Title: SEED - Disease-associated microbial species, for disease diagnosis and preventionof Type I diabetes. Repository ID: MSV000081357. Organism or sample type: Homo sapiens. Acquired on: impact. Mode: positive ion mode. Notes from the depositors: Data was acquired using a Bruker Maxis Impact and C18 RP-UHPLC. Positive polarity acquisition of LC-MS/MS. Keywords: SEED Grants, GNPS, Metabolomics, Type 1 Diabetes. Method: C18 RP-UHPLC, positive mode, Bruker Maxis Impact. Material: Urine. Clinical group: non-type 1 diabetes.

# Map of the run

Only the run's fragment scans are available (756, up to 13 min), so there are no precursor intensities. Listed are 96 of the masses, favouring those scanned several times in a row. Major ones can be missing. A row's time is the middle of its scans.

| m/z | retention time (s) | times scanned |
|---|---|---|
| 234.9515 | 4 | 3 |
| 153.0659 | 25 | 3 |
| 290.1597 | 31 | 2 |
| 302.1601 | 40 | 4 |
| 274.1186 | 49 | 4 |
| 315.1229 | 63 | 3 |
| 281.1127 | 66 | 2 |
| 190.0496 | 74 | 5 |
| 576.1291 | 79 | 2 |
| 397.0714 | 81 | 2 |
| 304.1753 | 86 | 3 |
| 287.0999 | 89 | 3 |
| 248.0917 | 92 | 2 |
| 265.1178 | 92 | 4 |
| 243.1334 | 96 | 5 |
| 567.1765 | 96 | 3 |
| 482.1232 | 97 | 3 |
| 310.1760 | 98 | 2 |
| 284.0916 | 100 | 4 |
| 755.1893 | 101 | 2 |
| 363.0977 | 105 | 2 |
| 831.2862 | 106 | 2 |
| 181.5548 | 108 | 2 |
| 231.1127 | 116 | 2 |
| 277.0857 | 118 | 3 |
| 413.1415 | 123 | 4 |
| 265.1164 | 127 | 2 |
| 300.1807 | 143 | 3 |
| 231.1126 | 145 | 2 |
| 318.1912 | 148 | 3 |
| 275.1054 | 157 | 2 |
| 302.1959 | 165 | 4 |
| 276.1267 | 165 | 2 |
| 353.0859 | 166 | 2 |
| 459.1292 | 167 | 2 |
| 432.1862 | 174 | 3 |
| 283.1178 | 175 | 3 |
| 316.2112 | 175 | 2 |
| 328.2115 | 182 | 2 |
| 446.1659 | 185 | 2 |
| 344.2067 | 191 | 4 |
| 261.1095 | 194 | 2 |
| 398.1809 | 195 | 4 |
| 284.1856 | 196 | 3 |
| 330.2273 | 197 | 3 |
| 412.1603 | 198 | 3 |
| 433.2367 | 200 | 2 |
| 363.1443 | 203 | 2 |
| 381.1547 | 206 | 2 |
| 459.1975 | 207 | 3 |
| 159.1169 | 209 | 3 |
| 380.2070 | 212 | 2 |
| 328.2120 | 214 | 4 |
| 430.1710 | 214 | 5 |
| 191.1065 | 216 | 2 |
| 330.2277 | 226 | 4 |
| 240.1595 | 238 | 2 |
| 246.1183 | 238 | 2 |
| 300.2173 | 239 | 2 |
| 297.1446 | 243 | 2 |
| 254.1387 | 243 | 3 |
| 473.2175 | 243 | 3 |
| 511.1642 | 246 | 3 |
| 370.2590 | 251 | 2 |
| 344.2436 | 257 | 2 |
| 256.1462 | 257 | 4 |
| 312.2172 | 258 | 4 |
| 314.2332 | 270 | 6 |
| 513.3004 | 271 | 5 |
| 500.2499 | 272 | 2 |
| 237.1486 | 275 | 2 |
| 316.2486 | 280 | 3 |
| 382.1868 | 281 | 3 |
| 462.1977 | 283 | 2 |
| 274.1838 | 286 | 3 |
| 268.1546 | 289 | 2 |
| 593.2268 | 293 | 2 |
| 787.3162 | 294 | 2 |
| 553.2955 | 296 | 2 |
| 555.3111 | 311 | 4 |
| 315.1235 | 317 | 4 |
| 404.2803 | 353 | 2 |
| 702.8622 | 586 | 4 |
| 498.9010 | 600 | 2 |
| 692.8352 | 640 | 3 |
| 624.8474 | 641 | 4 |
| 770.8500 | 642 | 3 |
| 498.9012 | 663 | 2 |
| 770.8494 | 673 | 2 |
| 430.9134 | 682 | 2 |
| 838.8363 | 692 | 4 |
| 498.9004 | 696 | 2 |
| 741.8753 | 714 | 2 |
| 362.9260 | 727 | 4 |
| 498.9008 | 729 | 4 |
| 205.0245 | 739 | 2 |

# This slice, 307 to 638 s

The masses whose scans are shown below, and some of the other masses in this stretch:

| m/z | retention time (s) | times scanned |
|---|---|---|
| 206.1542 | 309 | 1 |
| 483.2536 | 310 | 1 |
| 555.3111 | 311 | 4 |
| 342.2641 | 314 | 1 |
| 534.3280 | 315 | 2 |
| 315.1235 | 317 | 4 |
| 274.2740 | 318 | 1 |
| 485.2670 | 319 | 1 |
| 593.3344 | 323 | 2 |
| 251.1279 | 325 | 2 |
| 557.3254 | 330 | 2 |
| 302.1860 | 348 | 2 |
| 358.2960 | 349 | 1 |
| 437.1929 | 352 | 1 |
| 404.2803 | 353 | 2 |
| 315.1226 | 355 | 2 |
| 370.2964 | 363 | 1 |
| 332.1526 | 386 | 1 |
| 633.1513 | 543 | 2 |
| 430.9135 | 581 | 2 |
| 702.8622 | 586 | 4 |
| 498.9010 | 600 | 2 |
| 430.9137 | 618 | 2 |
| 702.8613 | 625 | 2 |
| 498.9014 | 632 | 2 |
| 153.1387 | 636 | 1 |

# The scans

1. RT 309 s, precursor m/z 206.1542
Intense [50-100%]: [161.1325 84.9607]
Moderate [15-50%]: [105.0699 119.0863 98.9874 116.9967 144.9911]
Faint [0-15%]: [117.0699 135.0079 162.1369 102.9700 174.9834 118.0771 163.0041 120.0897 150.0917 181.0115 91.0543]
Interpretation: Tentative composition C13H20NO+. Estimated probability 0.86.
Annotated peaks: 91.0543 = C7H7+; 105.0699 = C8H9+; 117.0699 = C9H9+ (C4H11NO lost); 119.0863 = C9H11+ (C4H9NO lost); 150.0917 = C9H12NO+ (C4H8 lost); 161.1325 = C12H17+ (CH3NO lost)

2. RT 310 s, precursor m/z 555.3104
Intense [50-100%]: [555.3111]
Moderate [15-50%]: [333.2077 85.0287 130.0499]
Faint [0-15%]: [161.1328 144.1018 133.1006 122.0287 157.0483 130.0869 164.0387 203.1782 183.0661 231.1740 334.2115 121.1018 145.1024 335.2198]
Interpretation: Fragments with one fitting formula: 161.1328 C12H17+, 133.1006 C10H13+, 130.0869 C6H12NO2+, 130.0499 C5H8NO3+, 121.1018 C9H13+, 85.0287 C4H5O2+.

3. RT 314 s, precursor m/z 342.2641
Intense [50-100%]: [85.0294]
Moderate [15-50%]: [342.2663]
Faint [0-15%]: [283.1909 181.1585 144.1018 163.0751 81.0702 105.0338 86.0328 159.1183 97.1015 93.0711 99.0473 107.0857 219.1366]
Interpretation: Fragments are those of a acylcarnitine. Mass fits CAR 12:1, C19H35NO4, as [M+H]+. Double-bond position and branching are not determined.
Annotated peaks: 81.0702 = C6H9+; 85.0294 = C4H5O2+; 105.0338 = C7H5O+; 144.1018 = C7H14NO2+; 163.0751 = C10H11O2+; 181.1585 = C12H21O+; 283.1909 = C16H27O4+ (C3H9N lost); 342.2663 = C19H36NO4+ (precursor)

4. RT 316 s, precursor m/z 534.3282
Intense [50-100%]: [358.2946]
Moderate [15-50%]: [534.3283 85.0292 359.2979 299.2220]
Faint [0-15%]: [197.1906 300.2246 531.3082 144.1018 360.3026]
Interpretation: Precursor loses C6H8O6 to 358.2946. Fragments with one fitting formula: 85.0292 C4H5O2+.

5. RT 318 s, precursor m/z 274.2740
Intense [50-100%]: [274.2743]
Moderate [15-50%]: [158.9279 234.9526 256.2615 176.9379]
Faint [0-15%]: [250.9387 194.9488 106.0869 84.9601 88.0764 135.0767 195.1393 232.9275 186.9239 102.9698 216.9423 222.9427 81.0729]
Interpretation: Composition C16H36NO2+; not identified further.

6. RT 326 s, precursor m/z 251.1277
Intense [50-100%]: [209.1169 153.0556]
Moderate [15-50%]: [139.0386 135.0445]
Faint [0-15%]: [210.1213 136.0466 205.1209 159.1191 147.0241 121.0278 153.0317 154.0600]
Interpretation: Likely formula C14H18O4 ([M+H]+, ion C14H19O4+). Estimated probability 0.79.
Annotated peaks: 135.0445 = C8H7O2+; 139.0386 = C7H7O3+; 153.0556 = C8H9O3+ (C6H10O lost); 209.1169 = C12H17O3+ (C2H2O lost)

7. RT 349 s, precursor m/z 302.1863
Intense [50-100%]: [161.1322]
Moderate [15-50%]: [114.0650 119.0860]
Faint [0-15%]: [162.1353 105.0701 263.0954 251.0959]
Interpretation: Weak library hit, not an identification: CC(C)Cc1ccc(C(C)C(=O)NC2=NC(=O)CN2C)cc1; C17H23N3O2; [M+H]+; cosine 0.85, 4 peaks. Ranked ion formulas (unconfirmed): C17H24N3O2+ 0.21. Fragments with one fitting formula: 161.1322 C12H17+, 119.0860 C9H11+, 105.0701 C8H9+.

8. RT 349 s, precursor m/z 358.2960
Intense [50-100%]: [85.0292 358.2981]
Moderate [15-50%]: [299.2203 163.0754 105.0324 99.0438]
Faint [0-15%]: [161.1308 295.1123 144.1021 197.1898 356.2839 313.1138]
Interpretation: CAR 13:0, C20H39NO4, [M+H]+; acylcarnitine by its class-specific fragments.
Annotated peaks: 85.0292 = C4H5O2+; 99.0438 = C5H7O2+; 144.1021 = C7H14NO2+; 163.0754 = C10H11O2+; 197.1898 = C13H25O+; 299.2203 = C17H31O4+ (C3H9N lost); 358.2981 = C20H40NO4+ (precursor)

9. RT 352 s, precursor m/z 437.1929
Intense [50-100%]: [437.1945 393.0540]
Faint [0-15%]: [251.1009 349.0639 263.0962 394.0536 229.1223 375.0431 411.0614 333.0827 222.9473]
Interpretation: Tentative composition C24H30NaO6+. Another ion of the same compound would help confirm this. Much of the strong signal is not assigned to this ion.

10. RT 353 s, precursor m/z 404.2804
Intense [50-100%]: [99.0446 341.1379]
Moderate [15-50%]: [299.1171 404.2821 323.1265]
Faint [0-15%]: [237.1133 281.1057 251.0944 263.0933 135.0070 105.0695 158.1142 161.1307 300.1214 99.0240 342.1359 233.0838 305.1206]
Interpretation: Fragments with one fitting formula: 105.0695 C8H9+, 99.0446 C5H7O2+.

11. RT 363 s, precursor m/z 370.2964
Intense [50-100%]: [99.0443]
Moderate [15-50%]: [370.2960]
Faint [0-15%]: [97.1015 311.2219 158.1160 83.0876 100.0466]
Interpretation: Ranked ion formulas (unconfirmed): C21H40NO4+ 0.60. If C21H40NO4+: assigned ions: 311.2219 C18H31O4+, 99.0443 C5H7O2+, 97.1015 C7H13+. Precursor loses C3H9N to 311.2219.

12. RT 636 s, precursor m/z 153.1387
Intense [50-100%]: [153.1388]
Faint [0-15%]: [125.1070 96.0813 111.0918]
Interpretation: Composition C9H17N2+; not identified further. Estimated probability 1.00. Likely class: Azepanes.
Annotated peaks: 96.0813 = C6H10N+ (C3H7N lost); 111.0918 = C6H11N2+ (C3H6 lost); 125.1070 = C7H13N2+ (C2H4 lost); 153.1388 = C9H17N2+ (precursor)

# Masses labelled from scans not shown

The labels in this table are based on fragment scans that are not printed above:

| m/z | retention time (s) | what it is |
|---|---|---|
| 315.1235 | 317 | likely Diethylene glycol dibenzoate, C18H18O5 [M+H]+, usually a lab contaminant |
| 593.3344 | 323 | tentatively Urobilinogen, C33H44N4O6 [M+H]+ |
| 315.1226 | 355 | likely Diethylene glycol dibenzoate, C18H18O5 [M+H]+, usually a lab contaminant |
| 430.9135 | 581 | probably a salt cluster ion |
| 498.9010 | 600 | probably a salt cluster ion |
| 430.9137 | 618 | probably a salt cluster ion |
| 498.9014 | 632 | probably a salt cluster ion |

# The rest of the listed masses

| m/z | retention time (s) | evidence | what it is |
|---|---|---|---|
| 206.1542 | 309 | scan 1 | tentatively C13H20NO+ |
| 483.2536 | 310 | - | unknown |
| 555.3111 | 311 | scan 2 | unknown |
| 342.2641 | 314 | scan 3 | CAR 12:1, C19H35NO4 [M+H]+ |
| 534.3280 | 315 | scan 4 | unknown |
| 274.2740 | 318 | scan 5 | probably C16H36NO2+ |
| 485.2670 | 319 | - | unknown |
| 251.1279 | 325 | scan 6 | probably C14H18O4 [M+H]+ |
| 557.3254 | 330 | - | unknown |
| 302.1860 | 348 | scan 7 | unknown |
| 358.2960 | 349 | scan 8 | CAR 13:0, C20H39NO4 [M+H]+ |
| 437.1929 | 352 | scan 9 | tentatively C24H30NaO6+ (the spectrum may be mixed) |
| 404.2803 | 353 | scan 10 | unknown |
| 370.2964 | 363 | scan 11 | unknown |
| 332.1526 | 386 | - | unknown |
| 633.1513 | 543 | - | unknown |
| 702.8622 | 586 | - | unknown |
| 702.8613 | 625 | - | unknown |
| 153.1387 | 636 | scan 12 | C9H17N2+ |